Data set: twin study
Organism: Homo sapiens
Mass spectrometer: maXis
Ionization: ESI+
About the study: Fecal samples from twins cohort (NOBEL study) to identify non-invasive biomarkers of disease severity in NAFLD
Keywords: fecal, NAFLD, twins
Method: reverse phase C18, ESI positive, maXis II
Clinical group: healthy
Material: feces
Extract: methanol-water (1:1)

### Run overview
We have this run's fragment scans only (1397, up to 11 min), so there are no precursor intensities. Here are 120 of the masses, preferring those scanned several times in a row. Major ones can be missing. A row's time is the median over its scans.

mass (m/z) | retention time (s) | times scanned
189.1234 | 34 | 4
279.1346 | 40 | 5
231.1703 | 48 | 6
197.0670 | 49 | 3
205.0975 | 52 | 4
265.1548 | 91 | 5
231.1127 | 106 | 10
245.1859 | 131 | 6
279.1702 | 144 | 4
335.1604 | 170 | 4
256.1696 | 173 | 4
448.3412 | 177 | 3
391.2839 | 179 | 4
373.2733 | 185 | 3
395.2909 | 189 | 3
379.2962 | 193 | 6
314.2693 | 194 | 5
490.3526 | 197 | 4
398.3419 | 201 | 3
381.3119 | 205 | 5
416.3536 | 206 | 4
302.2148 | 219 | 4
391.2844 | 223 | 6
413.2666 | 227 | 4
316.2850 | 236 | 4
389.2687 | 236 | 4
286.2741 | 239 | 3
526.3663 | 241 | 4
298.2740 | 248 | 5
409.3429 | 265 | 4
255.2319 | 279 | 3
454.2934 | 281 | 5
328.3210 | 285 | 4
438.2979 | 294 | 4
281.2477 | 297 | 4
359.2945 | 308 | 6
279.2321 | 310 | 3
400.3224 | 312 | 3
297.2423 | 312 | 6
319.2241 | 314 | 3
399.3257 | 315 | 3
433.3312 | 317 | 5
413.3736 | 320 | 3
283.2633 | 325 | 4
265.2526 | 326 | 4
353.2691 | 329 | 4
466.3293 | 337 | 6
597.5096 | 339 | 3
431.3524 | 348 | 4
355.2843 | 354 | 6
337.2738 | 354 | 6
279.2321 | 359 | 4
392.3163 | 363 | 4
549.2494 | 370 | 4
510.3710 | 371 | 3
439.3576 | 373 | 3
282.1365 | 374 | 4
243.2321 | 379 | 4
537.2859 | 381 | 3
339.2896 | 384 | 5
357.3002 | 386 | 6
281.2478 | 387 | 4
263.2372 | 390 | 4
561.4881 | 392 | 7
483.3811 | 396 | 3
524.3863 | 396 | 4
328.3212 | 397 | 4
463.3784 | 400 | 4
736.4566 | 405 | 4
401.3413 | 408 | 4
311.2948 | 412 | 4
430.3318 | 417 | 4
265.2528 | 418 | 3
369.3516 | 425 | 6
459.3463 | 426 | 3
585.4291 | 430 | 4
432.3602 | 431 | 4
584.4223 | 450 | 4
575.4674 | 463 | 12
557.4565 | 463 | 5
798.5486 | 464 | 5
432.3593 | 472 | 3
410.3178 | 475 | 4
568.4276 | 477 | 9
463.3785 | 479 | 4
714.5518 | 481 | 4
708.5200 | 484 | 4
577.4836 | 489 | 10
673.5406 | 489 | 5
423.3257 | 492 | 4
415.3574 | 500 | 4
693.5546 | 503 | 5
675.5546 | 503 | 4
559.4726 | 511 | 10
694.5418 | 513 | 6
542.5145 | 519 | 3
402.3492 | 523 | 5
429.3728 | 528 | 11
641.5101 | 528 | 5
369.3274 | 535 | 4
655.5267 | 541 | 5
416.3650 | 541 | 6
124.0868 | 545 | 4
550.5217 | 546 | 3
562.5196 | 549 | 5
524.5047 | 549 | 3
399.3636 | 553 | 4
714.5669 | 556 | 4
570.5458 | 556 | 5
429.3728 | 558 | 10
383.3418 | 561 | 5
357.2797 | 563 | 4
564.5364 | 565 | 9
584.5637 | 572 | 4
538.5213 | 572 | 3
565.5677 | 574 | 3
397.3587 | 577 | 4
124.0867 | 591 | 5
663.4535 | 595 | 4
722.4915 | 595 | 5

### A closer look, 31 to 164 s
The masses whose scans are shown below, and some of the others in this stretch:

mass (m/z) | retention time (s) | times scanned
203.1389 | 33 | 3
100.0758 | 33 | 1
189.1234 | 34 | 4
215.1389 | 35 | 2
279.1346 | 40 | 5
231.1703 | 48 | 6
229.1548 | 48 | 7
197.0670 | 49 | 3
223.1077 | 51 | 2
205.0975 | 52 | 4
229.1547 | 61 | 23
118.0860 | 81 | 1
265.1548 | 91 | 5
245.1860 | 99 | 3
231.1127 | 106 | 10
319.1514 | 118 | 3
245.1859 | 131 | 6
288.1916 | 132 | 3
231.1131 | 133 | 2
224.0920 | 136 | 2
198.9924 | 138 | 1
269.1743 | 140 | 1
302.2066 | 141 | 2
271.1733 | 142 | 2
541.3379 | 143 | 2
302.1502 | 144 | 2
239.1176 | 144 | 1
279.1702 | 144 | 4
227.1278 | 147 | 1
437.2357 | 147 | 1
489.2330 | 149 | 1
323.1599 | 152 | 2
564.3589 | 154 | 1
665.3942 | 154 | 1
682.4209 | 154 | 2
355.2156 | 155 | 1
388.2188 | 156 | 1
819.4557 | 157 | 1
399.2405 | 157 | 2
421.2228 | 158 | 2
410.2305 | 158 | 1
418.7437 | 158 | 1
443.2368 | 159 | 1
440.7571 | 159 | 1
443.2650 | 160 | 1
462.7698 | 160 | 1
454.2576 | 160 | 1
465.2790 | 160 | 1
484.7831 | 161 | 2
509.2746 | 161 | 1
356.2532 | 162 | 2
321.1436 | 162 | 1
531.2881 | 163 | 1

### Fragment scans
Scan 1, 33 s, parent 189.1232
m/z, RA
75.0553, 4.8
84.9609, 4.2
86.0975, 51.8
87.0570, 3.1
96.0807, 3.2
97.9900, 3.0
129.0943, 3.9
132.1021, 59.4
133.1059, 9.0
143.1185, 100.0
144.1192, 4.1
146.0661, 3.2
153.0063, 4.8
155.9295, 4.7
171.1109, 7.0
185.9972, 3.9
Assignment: [M+H]+ of Gly-Leu (C8H16N2O3); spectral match. CC(C)CC(NC(=O)CN)C(=O)O Could also be Gly-Ile (CCC(C)C(NC(=O)CN)C(=O)O).

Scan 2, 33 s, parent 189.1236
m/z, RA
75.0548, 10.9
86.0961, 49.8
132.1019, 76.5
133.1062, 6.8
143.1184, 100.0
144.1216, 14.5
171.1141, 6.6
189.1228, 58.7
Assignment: C8H17N2O3+; most likely C8H16N2O3 as [M+H]+. No structure assigned. Confidence 0.98. Class: Carboxylic acids and derivatives.
Possible structures for C8H16N2O3 [M+H]+ (probability): Gly-Ile, CCC(C)C(NC(=O)CN)C(=O)O 0.17 | none of these 0.83

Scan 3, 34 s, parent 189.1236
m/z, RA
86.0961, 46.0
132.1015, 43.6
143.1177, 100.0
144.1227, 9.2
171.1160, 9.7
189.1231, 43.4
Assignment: Putatively Gly-Leu (C8H16N2O3, [M+H]+): CC(C)CC(NC(=O)CN)C(=O)O Alternative with the same formula: Gly-Ile (CCC(C)C(NC(=O)CN)C(=O)O). Belongs to Organic acids and derivatives / Carboxylic acids and derivatives.

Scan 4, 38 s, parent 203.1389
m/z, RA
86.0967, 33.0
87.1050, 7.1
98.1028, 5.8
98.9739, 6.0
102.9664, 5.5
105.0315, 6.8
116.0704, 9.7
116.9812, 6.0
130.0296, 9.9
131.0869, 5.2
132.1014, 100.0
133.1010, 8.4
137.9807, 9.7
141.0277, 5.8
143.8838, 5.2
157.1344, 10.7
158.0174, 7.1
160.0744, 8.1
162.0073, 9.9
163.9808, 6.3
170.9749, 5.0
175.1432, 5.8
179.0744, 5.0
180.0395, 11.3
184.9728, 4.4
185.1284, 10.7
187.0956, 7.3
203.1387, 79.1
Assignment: C9H19N2O3+; most likely C9H18N2O3 as [M+H]+. No structure assigned. Confidence 1.00. Class: Carboxylic acids and derivatives.
Possible structures for C9H18N2O3 [M+H]+ (probability): Ala-Leu, CC(C)CC(NC(=O)C(C)N)C(=O)O 0.26 | Ala-Ile, CCC(C)C(NC(=O)C(C)N)C(=O)O 0.20 | none of these 0.54

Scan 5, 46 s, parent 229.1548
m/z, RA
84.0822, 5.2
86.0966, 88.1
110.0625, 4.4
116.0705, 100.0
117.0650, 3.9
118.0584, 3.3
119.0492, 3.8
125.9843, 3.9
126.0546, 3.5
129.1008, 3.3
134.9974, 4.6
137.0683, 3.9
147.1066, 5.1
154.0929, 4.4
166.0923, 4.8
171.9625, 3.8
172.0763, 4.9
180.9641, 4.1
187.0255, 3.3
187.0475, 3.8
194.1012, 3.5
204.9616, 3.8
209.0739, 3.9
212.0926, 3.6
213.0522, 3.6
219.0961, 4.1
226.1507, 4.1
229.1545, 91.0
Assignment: C11H21N2O3+; most likely C11H20N2O3 as [M+H]+. No structure assigned. Confidence 0.96. Class: Carboxylic acids and derivatives.
Possible structures for C11H20N2O3 [M+H]+ (probability): Leucylproline, CC(C)CC(N)C(=O)N1CCCC1C(=O)O 0.15 | H-Ile-Pro-OH, CCC(C)C(N)C(=O)N1CCCC1C(=O)O 0.12 | none of these 0.73

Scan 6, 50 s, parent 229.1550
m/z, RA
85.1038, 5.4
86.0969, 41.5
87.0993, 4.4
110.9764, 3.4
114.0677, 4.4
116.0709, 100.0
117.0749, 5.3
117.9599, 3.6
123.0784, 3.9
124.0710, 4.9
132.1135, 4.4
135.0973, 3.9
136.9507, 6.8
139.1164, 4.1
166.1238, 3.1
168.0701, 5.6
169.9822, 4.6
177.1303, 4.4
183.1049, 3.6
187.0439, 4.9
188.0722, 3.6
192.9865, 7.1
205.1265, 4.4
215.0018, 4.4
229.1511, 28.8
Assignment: C11H21N2O3+; most likely C11H20N2O3 as [M+H]+. No structure assigned. Confidence 0.97. Class: Carboxylic acids and derivatives.
Possible structures for C11H20N2O3 [M+H]+ (probability): H-Ile-Pro-OH, CCC(C)C(N)C(=O)N1CCCC1C(=O)O 0.20 | Leucylproline, CC(C)CC(N)C(=O)N1CCCC1C(=O)O 0.08 | none of these 0.72

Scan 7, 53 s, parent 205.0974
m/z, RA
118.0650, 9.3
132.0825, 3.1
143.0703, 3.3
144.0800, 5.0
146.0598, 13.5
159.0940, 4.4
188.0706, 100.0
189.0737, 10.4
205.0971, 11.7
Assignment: Level 2: Tryptophan | C11H12N2O2 | [M+H]+ | NC(Cc1c[nH]c2ccccc12)C(=O)O The spectrum does not separate it from O=C(O)CNCc1c[nH]c2ccccc12. Compound class: Organoheterocyclic compounds / Indoles and derivatives.

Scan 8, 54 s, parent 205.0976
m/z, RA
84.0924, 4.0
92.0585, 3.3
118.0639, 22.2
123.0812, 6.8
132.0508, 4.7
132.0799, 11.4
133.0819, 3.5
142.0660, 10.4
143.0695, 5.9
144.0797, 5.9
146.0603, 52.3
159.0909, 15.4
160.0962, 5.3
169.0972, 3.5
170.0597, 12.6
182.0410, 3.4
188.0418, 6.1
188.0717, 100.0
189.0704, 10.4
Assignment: Putatively Tryptophan (C11H12N2O2, [M+H]+): NC(Cc1c[nH]c2ccccc12)C(=O)O Alternative with the same formula: O=C(O)CNCc1c[nH]c2ccccc12. Compound class: Organoheterocyclic compounds / Indoles and derivatives.

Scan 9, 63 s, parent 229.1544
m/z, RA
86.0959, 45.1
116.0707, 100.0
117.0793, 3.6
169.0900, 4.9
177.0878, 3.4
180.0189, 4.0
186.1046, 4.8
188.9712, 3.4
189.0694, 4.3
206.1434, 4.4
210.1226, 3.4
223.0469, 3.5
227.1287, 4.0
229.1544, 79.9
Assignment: C11H21N2O3+; most likely C11H20N2O3 as [M+H]+. No structure assigned. Confidence 0.98. Class: Carboxylic acids and derivatives.
Possible structures for C11H20N2O3 [M+H]+ (probability): H-Ile-Pro-OH, CCC(C)C(N)C(=O)N1CCCC1C(=O)O 0.14 | Leucylproline, CC(C)CC(N)C(=O)N1CCCC1C(=O)O 0.09 | none of these 0.77

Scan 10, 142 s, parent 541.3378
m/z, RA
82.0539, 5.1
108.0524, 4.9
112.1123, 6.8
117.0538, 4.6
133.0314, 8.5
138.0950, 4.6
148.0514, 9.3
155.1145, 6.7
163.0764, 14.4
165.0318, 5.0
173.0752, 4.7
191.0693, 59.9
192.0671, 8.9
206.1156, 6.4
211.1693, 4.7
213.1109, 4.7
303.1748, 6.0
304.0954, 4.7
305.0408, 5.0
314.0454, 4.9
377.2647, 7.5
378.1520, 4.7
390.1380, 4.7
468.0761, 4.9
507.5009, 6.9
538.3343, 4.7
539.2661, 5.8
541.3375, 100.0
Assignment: Small ions: 112.1123 C7H14N+.

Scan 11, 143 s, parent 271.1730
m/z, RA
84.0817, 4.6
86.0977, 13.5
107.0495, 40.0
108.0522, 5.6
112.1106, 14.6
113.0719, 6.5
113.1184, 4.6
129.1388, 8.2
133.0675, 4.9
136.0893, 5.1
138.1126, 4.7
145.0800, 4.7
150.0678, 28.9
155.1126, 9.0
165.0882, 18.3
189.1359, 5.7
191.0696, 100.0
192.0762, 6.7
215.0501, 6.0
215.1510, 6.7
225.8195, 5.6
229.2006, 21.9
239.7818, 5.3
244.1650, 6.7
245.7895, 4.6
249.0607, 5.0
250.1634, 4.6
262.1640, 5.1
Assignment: Small ions: 129.1388 C7H17N2+.

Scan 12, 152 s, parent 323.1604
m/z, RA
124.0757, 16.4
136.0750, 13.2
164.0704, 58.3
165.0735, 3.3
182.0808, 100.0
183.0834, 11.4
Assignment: Tentative composition C16H23N2O5+. Confidence 0.51.

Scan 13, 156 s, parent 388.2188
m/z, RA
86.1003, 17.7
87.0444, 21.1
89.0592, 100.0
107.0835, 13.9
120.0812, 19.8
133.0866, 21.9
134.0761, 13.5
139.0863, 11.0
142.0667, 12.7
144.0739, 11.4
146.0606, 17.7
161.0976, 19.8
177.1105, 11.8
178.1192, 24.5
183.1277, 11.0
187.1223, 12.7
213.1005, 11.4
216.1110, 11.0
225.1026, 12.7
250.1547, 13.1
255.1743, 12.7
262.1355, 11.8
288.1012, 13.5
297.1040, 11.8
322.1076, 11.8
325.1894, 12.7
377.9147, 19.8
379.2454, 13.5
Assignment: Small ions: 133.0866 C6H13O3+, 120.0812 C8H10N+, 89.0592 C4H9O2+, 87.0444 C4H7O2+. Possible markers: 133.0866 (polyethylene glycol unit), 120.0812 (phenylalanine immonium), 89.0592 (polyethylene glycol unit).

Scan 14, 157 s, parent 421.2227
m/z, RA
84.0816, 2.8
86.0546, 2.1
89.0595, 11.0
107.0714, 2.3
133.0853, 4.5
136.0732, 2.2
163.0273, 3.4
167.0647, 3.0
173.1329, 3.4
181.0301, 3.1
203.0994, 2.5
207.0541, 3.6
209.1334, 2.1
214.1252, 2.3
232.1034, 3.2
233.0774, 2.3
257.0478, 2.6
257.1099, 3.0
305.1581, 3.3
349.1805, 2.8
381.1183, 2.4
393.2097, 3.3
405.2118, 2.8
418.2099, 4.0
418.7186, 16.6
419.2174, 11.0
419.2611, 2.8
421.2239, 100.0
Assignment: Small ions: 173.1329 C13H17+, 89.0595 C4H9O2+. Possible markers: 89.0595 (polyethylene glycol unit).

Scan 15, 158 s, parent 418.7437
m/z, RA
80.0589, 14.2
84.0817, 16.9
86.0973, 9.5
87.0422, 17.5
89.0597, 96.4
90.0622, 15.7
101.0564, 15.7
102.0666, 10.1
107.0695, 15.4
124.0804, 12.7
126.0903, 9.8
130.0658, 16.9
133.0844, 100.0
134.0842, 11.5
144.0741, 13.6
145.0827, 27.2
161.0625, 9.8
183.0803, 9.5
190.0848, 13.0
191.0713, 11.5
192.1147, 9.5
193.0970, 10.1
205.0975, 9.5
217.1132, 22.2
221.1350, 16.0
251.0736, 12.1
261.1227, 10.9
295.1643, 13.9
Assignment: Small ions: 130.0658 C9H8N+, 89.0597 C4H9O2+. Possible markers: 130.0658 (indole methylene), 89.0597 (polyethylene glycol unit).

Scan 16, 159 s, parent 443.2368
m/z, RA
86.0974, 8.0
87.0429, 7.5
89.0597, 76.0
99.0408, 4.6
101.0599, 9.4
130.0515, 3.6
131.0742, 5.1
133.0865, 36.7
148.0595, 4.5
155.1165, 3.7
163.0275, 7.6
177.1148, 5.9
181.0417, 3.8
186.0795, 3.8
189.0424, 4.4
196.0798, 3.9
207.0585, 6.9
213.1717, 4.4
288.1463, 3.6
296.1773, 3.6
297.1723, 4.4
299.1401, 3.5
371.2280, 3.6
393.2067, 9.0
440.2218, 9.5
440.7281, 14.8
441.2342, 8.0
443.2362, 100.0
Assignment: Small ions: 133.0865 C6H13O3+, 101.0599 C5H9O2+, 89.0597 C4H9O2+. Possible markers: 133.0865 (polyethylene glycol unit), 89.0597 (polyethylene glycol unit).

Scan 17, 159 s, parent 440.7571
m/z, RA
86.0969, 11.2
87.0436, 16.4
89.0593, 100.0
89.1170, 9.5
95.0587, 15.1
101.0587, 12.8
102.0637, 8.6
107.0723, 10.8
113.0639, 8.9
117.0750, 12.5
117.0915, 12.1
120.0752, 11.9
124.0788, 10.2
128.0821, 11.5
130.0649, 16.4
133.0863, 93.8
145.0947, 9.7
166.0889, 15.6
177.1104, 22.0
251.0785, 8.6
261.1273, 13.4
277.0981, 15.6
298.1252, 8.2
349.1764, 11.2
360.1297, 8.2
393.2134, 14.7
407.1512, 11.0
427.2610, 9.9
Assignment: Small ions: 133.0863 C6H13O3+, 130.0649 C9H8N+, 117.0915 C6H13O2+, 89.0593 C4H9O2+, 87.0436 C4H7O2+. Possible markers: 133.0863 (polyethylene glycol unit), 130.0649 (indole methylene), 89.0593 (polyethylene glycol unit).

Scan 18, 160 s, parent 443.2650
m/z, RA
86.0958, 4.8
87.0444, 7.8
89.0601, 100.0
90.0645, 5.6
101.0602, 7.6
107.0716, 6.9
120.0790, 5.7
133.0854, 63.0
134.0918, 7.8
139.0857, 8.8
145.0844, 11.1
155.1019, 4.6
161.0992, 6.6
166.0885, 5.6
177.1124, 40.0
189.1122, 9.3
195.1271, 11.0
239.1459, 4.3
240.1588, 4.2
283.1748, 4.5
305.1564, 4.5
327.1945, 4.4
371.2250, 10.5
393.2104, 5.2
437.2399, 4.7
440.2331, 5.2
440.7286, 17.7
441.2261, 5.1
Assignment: Small ions: 101.0602 C5H9O2+, 89.0601 C4H9O2+, 87.0444 C4H7O2+. Possible markers: 89.0601 (polyethylene glycol unit). Formula candidates: C23H39O8+ 0.25.

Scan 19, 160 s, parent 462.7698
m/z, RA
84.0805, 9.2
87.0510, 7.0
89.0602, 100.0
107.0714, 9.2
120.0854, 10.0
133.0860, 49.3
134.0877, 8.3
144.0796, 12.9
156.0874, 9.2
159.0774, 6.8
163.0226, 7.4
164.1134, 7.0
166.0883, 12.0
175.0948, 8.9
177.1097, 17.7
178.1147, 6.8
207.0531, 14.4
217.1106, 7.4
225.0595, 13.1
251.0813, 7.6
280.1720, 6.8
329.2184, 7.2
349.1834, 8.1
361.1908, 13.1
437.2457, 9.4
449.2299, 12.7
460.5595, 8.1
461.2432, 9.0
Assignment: Small ions: 133.0860 C6H13O3+, 89.0602 C4H9O2+, 84.0805 C5H10N+. Possible markers: 133.0860 (polyethylene glycol unit), 89.0602 (polyethylene glycol unit).

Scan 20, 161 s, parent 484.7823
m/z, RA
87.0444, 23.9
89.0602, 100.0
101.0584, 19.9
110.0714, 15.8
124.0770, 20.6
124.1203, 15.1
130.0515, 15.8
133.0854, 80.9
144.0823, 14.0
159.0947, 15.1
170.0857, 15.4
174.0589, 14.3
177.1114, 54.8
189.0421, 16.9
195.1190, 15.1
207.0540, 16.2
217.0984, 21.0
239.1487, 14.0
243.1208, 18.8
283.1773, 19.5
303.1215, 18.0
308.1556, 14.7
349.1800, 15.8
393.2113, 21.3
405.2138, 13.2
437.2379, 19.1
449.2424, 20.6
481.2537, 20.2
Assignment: Small ions: 110.0714 C5H8N3+, 89.0602 C4H9O2+, 87.0444 C4H7O2+. Possible markers: 110.0714 (histidine immonium), 89.0602 (polyethylene glycol unit).

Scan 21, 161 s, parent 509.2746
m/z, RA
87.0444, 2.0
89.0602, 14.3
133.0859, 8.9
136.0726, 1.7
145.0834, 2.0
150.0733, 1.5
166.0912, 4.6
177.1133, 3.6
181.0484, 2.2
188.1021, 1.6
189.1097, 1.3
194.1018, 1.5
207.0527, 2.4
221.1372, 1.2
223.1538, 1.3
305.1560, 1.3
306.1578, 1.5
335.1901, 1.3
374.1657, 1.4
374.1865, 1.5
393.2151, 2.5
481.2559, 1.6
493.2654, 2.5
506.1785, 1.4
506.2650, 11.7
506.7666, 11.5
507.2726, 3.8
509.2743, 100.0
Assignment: Small ions: 133.0859 C6H13O3+, 89.0602 C4H9O2+, 87.0444 C4H7O2+. Possible markers: 133.0859 (polyethylene glycol unit), 89.0602 (polyethylene glycol unit).

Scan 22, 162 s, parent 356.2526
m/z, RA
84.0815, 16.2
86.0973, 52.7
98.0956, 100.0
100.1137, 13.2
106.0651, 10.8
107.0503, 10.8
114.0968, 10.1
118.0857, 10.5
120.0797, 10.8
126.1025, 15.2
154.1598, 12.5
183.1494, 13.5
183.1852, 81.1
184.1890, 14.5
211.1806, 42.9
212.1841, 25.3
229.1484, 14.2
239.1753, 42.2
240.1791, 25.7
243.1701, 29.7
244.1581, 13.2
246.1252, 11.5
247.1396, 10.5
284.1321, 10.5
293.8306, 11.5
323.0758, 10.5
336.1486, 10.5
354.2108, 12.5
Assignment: Small ions: 154.1598 C10H20N+, 126.1025 C6H12N3+, 118.0857 C5H12NO2+, 106.0651 C7H8N+, 84.0815 C5H10N+. Possible markers: 84.0815 (lysine or pipecolate immonium).

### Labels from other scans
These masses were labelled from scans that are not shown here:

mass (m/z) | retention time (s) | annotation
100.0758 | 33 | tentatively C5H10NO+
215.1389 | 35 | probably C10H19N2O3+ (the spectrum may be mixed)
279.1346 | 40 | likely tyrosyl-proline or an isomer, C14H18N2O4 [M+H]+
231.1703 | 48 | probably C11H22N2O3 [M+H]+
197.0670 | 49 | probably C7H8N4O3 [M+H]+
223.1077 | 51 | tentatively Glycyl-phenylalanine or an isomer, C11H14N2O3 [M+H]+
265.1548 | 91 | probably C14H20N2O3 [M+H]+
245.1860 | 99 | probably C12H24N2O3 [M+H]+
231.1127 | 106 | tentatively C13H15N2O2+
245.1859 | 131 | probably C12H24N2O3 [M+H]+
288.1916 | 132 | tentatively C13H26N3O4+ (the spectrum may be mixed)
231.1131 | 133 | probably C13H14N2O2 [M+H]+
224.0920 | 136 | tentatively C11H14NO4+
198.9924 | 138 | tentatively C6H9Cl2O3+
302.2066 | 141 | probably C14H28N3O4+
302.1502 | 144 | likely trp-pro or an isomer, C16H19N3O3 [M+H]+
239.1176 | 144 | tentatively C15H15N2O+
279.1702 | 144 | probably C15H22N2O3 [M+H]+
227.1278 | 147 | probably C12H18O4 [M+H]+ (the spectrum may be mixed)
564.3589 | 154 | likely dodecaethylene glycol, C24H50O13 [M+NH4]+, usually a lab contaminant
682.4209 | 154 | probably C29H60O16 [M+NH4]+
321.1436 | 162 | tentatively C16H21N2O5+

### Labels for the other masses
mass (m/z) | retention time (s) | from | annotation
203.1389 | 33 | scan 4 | probably C9H18N2O3 [M+H]+
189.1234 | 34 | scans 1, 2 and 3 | putatively Gly-Leu or an isomer, C8H16N2O3 [M+H]+
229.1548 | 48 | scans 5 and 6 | probably C11H20N2O3 [M+H]+
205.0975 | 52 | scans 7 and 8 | putatively Tryptophan or an isomer, C11H12N2O2 [M+H]+
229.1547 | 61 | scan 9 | probably C11H20N2O3 [M+H]+
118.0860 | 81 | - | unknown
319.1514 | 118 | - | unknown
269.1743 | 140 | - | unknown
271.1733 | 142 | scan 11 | unknown
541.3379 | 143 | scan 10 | unknown
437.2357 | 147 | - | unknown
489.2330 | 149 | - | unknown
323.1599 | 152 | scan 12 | tentatively C16H23N2O5+
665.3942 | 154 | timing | probably [M+H]+ of the molecule that gives 682.4209 (C29H60O16)
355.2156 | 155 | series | likely a PEG-type polymer or detergent, one of a series with steps of C2H4O
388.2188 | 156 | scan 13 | unknown
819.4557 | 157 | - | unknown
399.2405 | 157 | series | likely a PEG-type polymer or detergent, one of a series with steps of C2H4O
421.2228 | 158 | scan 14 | unknown
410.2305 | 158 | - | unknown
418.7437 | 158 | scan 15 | unknown
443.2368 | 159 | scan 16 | unknown
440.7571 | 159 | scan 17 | unknown
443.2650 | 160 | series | likely a PEG-type polymer or detergent, one of a series with steps of C2H4O
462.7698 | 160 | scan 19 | unknown
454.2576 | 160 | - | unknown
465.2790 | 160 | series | likely a PEG-type polymer or detergent, one of a series with steps of C2H4O
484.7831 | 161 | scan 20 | unknown
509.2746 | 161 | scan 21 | unknown
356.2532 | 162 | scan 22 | unknown
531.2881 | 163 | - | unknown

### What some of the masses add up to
- At 154 s, 2 masses probably come from one molecule, C29H60O16: 682.4209 [M+NH4]+ and 665.3942 [M+H]+.